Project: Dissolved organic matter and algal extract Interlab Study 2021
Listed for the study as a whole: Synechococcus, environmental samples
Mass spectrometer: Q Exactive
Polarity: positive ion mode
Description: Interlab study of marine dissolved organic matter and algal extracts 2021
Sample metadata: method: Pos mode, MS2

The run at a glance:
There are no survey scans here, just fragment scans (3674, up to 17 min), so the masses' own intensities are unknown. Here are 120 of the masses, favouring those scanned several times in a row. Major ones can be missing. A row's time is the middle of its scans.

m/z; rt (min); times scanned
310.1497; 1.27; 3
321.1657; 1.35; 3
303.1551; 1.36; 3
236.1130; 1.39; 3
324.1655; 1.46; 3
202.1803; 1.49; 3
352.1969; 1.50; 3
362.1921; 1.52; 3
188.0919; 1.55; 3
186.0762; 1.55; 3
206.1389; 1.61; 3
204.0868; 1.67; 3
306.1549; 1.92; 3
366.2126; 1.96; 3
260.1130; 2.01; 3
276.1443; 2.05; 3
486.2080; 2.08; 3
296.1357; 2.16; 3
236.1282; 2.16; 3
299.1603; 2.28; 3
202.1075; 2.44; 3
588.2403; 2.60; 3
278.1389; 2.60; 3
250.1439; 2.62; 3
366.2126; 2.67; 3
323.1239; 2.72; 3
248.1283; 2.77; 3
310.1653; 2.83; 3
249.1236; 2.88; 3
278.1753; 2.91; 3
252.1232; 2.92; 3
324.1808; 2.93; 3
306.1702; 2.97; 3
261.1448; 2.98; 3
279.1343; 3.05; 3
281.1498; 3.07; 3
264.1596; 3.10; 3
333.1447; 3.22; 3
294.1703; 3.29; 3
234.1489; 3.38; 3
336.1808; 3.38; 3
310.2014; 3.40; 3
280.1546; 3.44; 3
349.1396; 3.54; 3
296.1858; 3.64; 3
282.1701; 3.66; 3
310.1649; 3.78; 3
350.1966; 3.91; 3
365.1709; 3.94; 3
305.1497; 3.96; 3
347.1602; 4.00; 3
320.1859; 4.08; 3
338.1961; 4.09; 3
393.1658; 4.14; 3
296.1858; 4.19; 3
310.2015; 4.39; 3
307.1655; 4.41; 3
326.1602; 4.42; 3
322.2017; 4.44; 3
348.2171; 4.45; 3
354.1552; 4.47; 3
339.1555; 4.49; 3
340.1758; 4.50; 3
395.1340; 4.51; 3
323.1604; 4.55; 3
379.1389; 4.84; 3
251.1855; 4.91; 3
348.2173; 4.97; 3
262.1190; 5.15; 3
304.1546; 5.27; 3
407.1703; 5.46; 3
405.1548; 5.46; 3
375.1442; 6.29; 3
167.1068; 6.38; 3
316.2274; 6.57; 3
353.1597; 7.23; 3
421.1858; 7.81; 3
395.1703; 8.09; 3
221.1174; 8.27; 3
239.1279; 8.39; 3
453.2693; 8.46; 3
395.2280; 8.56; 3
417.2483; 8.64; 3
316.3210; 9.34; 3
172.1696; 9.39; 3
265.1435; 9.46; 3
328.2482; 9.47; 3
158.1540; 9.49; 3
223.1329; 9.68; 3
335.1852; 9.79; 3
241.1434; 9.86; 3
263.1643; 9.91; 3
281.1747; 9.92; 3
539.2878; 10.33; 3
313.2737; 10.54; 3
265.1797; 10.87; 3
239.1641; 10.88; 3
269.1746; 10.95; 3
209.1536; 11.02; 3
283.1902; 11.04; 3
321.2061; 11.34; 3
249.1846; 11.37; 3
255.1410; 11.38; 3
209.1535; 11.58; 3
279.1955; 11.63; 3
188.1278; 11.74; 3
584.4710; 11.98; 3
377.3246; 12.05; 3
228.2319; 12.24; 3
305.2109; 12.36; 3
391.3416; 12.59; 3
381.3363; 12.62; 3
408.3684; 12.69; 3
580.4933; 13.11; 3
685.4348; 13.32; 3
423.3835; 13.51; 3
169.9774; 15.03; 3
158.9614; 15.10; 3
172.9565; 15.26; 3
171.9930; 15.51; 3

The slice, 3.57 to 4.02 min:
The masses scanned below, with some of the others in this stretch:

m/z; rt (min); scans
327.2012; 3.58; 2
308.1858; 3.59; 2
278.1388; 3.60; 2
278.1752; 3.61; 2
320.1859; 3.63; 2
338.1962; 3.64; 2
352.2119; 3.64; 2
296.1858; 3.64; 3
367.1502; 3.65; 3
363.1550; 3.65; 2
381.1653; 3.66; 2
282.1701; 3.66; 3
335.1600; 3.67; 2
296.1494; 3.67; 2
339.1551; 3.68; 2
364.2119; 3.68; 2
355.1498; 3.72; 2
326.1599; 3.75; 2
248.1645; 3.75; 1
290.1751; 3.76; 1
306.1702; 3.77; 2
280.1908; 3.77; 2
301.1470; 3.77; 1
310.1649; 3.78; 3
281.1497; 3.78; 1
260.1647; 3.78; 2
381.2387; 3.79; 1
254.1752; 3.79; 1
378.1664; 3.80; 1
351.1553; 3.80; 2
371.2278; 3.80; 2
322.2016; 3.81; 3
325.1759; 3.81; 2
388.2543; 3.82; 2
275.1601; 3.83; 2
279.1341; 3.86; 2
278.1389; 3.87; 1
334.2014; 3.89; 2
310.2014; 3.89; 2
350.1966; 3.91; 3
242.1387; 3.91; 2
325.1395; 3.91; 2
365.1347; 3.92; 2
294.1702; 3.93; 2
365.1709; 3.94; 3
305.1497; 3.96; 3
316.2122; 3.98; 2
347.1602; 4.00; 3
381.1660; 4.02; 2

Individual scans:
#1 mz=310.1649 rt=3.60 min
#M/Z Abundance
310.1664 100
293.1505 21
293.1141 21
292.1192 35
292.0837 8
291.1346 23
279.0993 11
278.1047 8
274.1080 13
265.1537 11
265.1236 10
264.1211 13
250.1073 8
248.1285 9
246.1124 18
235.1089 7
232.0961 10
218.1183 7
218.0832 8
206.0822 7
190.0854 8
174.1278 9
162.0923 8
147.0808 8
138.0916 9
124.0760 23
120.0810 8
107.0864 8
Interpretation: Tentative composition C16H24NO5+.

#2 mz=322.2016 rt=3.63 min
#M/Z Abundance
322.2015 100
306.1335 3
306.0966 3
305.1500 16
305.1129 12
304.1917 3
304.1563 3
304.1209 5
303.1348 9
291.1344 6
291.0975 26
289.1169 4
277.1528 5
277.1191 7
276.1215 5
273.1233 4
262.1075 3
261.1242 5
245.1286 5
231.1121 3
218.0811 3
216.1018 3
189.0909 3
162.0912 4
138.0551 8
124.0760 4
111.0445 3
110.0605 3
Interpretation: Tentative composition C18H28NO4+.

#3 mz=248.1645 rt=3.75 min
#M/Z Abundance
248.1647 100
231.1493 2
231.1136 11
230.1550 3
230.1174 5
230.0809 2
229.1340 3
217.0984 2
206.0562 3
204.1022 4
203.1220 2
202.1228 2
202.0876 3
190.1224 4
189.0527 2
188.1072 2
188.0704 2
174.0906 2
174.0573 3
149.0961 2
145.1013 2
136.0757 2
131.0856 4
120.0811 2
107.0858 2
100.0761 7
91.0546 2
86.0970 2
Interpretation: Tentative composition C15H22NO2+. (p = 0.89).
Peak formulas, by exact mass: 86.0970 = C5H12N+ (loss of C10H10O2); 91.0546 = C7H7+ (loss of C8H15NO2); 100.0761 = C5H10NO+ (loss of C10H12O); 107.0858 = C8H11+ (loss of C7H11NO2); 120.0811 = C8H10N+ (loss of C7H12O2); 131.0856 = C10H11+ (loss of C5H11NO2); 136.0757 = C8H10NO+ (loss of C7H12O); 145.1013 = C11H13+ (loss of C4H9NO2); 149.0961 = C10H13O+ (loss of C5H9NO); 188.1072 = C12H14NO+ (loss of C3H8O); 190.1224 = C12H16NO+ (loss of C3H6O); 202.1228 = C13H16NO+ (loss of C2H6O); 204.1022 = C12H14NO2+ (loss of C3H8); 230.1550 = C15H20NO+ (loss of H2O); 248.1647 = precursor

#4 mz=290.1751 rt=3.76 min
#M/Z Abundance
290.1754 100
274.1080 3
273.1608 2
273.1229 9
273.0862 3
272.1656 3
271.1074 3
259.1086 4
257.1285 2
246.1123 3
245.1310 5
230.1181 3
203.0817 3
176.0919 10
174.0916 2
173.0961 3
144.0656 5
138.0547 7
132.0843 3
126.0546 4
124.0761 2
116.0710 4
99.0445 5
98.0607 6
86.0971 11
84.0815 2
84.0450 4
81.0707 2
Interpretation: Tentative composition C17H24NO3+. (p = 0.82).
Peak formulas, by exact mass: 81.0707 = C6H9+; 84.0450 = C4H6NO+; 84.0815 = C5H10N+; 86.0971 = C5H12N+; 98.0607 = C5H8NO+ (loss of C12H16O2); 99.0445 = C5H7O2+ (loss of C12H17NO); 116.0710 = C5H10NO2+ (loss of C12H14O); 124.0761 = C7H10NO+ (loss of C10H14O2); 126.0546 = C6H8NO2+ (loss of C11H16O); 138.0547 = C7H8NO2+ (loss of C10H16O); 144.0656 = C6H10NO3+ (loss of C11H14); 173.0961 = C12H13O+ (loss of C5H11NO2); 174.0916 = C11H12NO+ (loss of C6H12O2); 230.1181 = C14H16NO2+ (loss of C3H8O); 246.1123 = C14H16NO3+ (loss of C3H8); 272.1656 = C17H22NO2+ (loss of H2O); 290.1754 = precursor

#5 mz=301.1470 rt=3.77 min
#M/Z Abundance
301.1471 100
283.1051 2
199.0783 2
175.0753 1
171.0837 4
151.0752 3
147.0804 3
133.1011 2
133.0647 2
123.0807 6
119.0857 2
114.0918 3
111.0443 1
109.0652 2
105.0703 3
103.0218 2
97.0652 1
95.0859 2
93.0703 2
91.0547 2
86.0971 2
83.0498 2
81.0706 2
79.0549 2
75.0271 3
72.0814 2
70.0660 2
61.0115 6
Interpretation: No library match. No confident formula. Fragments with one fitting formula: 119.0857 C9H11+, 114.0918 C6H12NO+, 111.0443 C6H7O2+, 109.0652 C7H9O+, 105.0703 C8H9+, 97.0652 C6H9O+, 95.0859 C7H11+, 93.0703 C7H9+, 91.0547 C7H7+, 86.0971 C5H12N+, 83.0498 C5H7O+, 81.0706 C6H9+, 79.0549 C6H7+, 72.0814 C4H10N+. Possible markers: 91.0547 (benzyl or tropylium), 86.0971 (leucine or isoleucine immonium).

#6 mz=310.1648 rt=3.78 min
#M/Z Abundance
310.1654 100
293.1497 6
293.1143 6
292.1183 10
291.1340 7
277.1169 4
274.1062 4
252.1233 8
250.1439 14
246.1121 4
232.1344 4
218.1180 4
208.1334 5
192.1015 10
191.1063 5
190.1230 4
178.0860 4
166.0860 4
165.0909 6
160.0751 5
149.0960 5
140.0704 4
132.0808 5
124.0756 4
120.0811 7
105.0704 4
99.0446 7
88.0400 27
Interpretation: Tentative composition C16H24NO5+. (p = 0.52).
Peak formulas, by exact mass: 88.0400 = C3H6NO2+; 99.0446 = C5H7O2+; 105.0704 = C8H9+; 120.0811 = C8H10N+ (loss of C8H14O5); 124.0756 = C7H10NO+ (loss of C9H14O4); 132.0808 = C9H10N+ (loss of C7H14O5); 140.0704 = C7H10NO2+ (loss of C9H14O3); 149.0960 = C10H13O+ (loss of C6H11NO4); 165.0909 = C10H13O2+ (loss of C6H11NO3); 166.0860 = C9H12NO2+ (loss of C7H12O3); 178.0860 = C10H12NO2+ (loss of C6H12O3); 190.1230 = C12H16NO+ (loss of C4H8O4); 191.1063 = C12H15O2+ (loss of C4H9NO3); 192.1015 = C11H14NO2+ (loss of C5H10O3); 208.1334 = C12H18NO2+ (loss of C4H6O3); 218.1180 = C13H16NO2+ (loss of C3H8O3); 232.1344 = C14H18NO2+ (loss of C2H6O3); 250.1439 = C14H20NO3+ (loss of C2H4O2); 252.1233 = C13H18NO4+ (loss of C3H6O); 310.1654 = precursor

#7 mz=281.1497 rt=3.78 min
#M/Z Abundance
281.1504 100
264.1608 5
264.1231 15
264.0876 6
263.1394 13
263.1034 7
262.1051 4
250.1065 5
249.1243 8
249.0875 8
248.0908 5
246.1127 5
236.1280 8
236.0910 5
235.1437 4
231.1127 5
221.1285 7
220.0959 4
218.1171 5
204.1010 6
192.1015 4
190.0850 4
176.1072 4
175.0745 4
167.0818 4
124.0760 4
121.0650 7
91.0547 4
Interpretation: Ion C14H21N2O4+, likely [M+H]+ of C14H20N2O4; structure open. (p = 0.73).
Peak formulas, by exact mass: 91.0547 = C7H7+ (loss of C7H14N2O4); 121.0650 = C8H9O+ (loss of C6H12N2O3); 124.0760 = C7H10NO+ (loss of C7H11NO3); 167.0818 = C8H11N2O2+ (loss of C6H10O2); 176.1072 = C11H14NO+ (loss of C3H7NO3); 192.1015 = C11H14NO2+ (loss of C3H7NO2); 221.1285 = C12H17N2O2+ (loss of C2H4O2); 231.1127 = C13H15N2O2+; 236.1280 = C13H18NO3+ (loss of CH3NO); 246.1127 = C14H16NO3+ (loss of H2O + NH3); 249.1243 = C13H17N2O3+ (loss of CH4O); 263.1394 = C14H19N2O3+ (loss of H2O); 264.1231 = C14H18NO4+ (loss of NH3); 281.1504 = precursor

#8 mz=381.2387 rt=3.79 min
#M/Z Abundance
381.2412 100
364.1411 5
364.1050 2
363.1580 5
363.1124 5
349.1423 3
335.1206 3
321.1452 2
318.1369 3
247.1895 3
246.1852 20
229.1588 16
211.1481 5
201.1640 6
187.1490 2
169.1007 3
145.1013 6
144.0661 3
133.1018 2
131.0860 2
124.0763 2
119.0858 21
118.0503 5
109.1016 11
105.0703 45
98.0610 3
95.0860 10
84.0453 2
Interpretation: Tentative composition C20H33N2O5+. Another ion of the same compound would help confirm this. (p = 0.67).
Peak formulas, by exact mass: 84.0453 = C4H6NO+; 95.0860 = C7H11+; 98.0610 = C5H8NO+; 105.0703 = C8H9+; 109.1016 = C8H13+; 118.0503 = C4H8NO3+; 119.0858 = C9H11+; 124.0763 = C7H10NO+; 131.0860 = C10H11+; 144.0661 = C6H10NO3+; 145.1013 = C11H13+; 187.1490 = C14H19+ (loss of C6H14N2O5); 201.1640 = C15H21+ (loss of C5H12N2O5); 229.1588 = C16H21O+ (loss of C4H12N2O4); 246.1852 = C16H24NO+ (loss of C4H9NO4); 381.2412 = precursor

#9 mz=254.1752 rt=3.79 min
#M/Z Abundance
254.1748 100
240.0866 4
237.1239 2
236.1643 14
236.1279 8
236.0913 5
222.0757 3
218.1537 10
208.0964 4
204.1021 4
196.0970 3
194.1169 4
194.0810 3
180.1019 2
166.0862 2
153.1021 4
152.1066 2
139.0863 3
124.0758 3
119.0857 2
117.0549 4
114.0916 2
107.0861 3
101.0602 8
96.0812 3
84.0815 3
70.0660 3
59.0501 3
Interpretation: Ion C14H24NO3+, likely [M+H]+ of C14H23NO3; structure open. (p = 0.72).
Peak formulas, by exact mass: 59.0501 = C3H7O+ (loss of C11H17NO2); 70.0660 = C4H8N+ (loss of C10H16O3); 84.0815 = C5H10N+ (loss of C9H14O3); 96.0812 = C6H10N+ (loss of C8H14O3); 101.0602 = C5H9O2+ (loss of C9H15NO); 107.0861 = C8H11+ (loss of C6H13NO3); 114.0916 = C6H12NO+ (loss of C8H12O2); 117.0549 = C5H9O3+ (loss of C9H15N); 119.0857 = C9H11+ (loss of C5H13NO3); 124.0758 = C7H10NO+ (loss of C7H14O2); 152.1066 = C9H14NO+ (loss of C5H10O2); 166.0862 = C9H12NO2+ (loss of C5H12O); 180.1019 = C10H14NO2+ (loss of C4H10O); 196.0970 = C10H14NO3+ (loss of C4H10); 218.1537 = C14H20NO+ (loss of 2 H2O); 236.1643 = C14H22NO2+ (loss of H2O); 254.1748 = precursor

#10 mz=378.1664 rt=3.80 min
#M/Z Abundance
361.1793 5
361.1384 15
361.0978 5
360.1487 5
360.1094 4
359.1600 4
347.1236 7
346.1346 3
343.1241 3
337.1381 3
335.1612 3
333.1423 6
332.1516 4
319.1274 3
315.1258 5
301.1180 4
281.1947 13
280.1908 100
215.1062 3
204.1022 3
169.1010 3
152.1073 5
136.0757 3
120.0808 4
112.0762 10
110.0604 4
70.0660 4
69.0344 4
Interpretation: Tentative composition C18H24N3O6+. Another ion of the same compound would help confirm this.

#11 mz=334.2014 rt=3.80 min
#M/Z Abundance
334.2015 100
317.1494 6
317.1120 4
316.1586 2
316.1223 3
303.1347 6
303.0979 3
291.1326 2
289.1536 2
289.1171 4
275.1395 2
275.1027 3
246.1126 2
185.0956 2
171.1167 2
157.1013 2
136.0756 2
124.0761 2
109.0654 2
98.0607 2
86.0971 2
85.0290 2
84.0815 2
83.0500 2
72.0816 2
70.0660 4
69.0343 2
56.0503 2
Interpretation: Tentative composition C19H28NO4+. This scan alone may not settle the call.

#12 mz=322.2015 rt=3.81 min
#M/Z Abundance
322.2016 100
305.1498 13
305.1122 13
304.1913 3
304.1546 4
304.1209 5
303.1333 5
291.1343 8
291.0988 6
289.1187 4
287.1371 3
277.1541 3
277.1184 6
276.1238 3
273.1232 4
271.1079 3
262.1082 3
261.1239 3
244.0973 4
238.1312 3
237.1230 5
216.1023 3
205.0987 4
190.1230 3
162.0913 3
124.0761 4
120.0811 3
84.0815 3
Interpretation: Tentative composition C18H28NO4+. The call may need more than this one scan.

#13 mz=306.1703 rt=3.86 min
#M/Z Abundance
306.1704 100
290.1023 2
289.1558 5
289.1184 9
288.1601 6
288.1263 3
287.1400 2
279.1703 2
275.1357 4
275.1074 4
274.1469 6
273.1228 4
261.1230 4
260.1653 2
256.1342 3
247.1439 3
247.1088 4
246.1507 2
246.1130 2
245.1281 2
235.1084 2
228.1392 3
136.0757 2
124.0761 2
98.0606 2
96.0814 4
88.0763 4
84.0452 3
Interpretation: Tentative composition C17H24NO4+.

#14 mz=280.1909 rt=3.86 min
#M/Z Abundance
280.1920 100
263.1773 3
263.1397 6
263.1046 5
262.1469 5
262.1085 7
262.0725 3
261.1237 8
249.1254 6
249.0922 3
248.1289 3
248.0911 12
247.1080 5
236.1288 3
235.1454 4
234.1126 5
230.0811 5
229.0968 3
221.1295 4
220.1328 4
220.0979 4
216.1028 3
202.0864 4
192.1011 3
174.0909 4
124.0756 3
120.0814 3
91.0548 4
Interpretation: Tentative composition C16H26NO3+. This scan alone may not settle the call.

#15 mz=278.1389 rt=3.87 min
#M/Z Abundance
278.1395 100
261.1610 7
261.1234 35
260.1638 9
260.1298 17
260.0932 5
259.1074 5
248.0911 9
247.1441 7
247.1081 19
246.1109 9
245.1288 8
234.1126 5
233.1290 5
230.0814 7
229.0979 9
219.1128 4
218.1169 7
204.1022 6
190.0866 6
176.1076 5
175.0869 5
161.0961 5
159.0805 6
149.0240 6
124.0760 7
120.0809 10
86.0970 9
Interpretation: Ion C15H20NO4+, likely [M+H]+ of C15H19NO4; structure open.

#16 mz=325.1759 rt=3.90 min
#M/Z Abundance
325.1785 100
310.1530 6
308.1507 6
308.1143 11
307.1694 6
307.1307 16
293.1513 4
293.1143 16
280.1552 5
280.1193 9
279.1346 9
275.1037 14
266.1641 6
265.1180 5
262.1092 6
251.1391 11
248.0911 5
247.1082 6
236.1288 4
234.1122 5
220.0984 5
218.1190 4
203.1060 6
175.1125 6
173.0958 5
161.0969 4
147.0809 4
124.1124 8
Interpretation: Tentative composition C16H25N2O5+. Another ion of the same compound would help confirm this. (p = 0.88).
Peak formulas, by exact mass: 124.1124 = C8H14N+; 147.0809 = C10H11O+ (loss of C6H14N2O4); 161.0969 = C11H13O+ (loss of C5H12N2O4); 173.0958 = C12H13O+ (loss of C4H12N2O4); 175.1125 = C12H15O+ (loss of C4H10N2O4); 218.1190 = C13H16NO2+ (loss of C3H9NO3); 220.0984 = C12H14NO3+ (loss of C4H11NO2); 234.1122 = C13H16NO3+ (loss of C3H9NO2); 236.1288 = C13H18NO3+ (loss of C3H7NO2); 247.1082 = C13H15N2O3+; 251.1391 = C13H19N2O3+ (loss of C3H6O2); 262.1092 = C14H16NO4+; 266.1641 = C14H22N2O3+•; 279.1346 = C14H19N2O4+ (loss of C2H6O); 280.1193 = C14H18NO5+ (loss of C2H7N); 280.1552 = C15H22NO4+ (loss of CH3NO); 293.1513 = C15H21N2O4+ (loss of CH4O); 308.1507 = C16H22NO5+ (loss of NH3); 310.1530 = C15H22N2O5+•; 325.1785 = precursor

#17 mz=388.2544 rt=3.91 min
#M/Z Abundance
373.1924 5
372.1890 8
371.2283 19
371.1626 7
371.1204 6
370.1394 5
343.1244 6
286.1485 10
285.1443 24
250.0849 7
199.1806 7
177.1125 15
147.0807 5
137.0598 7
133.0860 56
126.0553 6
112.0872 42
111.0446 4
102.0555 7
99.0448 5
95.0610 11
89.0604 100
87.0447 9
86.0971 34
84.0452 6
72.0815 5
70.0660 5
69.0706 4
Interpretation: Tentative composition C16H38NO9+. (p = 0.74).
Peak formulas, by exact mass: 69.0706 = C5H9+; 87.0447 = C4H7O2+; 89.0604 = C4H9O2+; 99.0448 = C5H7O2+; 111.0446 = C6H7O2+; 137.0598 = C8H9O2+; 147.0807 = C10H11O+; 177.1125 = C8H17O4+; 371.2283 = C16H35O9+ (loss of NH3)

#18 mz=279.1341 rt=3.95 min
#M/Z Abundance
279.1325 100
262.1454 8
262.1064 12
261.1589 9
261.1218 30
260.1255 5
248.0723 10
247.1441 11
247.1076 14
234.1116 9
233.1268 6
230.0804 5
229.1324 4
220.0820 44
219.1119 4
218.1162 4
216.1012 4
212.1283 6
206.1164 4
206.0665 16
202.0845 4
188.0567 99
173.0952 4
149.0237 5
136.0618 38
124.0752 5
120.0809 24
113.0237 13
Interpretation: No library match. No confident formula. Precursor loses CH4O to 247.1076. Fragments with one fitting formula: 136.0618 C5H6N5+, 120.0809 C8H10N+, 113.0237 C5H5O3+. Possible markers: 136.0618 (protonated adenine), 120.0809 (phenylalanine immonium).

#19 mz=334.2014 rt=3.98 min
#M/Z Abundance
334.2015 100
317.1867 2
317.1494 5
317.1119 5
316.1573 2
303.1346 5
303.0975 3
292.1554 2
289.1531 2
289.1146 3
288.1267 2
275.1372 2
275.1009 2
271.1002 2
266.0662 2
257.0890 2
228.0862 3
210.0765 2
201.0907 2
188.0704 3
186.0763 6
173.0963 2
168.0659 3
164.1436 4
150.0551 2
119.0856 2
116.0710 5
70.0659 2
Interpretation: Tentative composition C19H28NO4+. This scan alone may not settle the call. (p = 0.71).
Peak formulas, by exact mass: 70.0659 = C4H8N+; 116.0710 = C5H10NO2+; 119.0856 = C9H11+; 150.0551 = C8H8NO2+ (loss of C11H20O2); 164.1436 = C11H18N+ (loss of C8H10O4); 168.0659 = C8H10NO3+ (loss of C11H18O); 173.0963 = C12H13O+ (loss of C7H15NO3); 186.0763 = C8H12NO4+ (loss of C11H16); 188.0704 = C11H10NO2+ (loss of C8H18O2); 201.0907 = C13H13O2+ (loss of C6H15NO2); 210.0765 = C10H12NO4+ (loss of C9H16); 292.1554 = C16H22NO4+ (loss of C3H6); 334.2015 = precursor

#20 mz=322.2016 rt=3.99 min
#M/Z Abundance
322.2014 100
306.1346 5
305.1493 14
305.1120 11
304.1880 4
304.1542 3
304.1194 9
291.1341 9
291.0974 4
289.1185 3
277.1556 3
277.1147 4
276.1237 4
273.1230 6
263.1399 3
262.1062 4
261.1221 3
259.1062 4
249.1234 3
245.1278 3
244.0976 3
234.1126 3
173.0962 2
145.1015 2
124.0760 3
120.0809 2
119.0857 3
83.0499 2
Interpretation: Tentative composition C18H28NO4+. Another ion of the same compound would help confirm this.

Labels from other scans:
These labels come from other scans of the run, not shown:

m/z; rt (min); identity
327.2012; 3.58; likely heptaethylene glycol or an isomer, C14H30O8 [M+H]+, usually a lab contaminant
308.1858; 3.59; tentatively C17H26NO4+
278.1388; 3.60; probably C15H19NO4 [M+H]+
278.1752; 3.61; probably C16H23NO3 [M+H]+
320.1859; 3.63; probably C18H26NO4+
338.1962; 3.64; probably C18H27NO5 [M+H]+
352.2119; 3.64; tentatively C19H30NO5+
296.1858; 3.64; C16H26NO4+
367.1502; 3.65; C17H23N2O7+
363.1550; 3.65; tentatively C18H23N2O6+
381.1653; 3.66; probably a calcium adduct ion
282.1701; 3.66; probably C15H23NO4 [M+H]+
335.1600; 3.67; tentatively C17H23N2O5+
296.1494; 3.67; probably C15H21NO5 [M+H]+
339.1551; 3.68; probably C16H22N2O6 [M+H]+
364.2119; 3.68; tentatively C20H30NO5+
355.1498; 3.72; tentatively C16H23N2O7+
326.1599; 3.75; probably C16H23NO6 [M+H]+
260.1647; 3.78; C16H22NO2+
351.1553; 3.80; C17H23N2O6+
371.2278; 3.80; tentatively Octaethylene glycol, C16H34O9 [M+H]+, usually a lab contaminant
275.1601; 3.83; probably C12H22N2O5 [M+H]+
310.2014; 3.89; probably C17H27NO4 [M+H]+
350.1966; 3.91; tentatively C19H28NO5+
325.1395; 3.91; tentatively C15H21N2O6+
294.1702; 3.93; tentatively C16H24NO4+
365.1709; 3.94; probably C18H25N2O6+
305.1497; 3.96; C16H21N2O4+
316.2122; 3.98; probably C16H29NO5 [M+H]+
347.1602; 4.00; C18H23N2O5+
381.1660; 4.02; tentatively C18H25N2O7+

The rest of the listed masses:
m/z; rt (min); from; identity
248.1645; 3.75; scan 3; tentatively C15H22NO2+
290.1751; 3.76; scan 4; tentatively C17H24NO3+
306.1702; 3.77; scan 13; tentatively C17H24NO4+
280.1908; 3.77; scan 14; tentatively C16H26NO3+
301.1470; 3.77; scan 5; not assigned
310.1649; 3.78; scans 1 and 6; tentatively C16H24NO5+
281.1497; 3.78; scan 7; probably C14H20N2O4 [M+H]+
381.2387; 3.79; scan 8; tentatively C20H33N2O5+
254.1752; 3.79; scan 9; probably C14H23NO3 [M+H]+
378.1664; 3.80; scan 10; tentatively C18H24N3O6+
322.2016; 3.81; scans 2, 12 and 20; tentatively C18H28NO4+
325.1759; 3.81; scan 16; tentatively C16H25N2O5+
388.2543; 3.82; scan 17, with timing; probably [M+NH4]+ of the molecule that gives 371.2278 (tentatively Octaethylene glycol), usually a lab contaminant
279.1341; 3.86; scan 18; not assigned
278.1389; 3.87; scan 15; probably C15H19NO4 [M+H]+
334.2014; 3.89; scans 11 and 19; tentatively C19H28NO4+
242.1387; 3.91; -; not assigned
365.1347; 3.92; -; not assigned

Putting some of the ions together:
- At 3.80 min, 2 masses probably come from one molecule, tentatively Octaethylene glycol (C16H34O9), usually a lab contaminant: 371.2278 [M+H]+ and 388.2543 [M+NH4]+.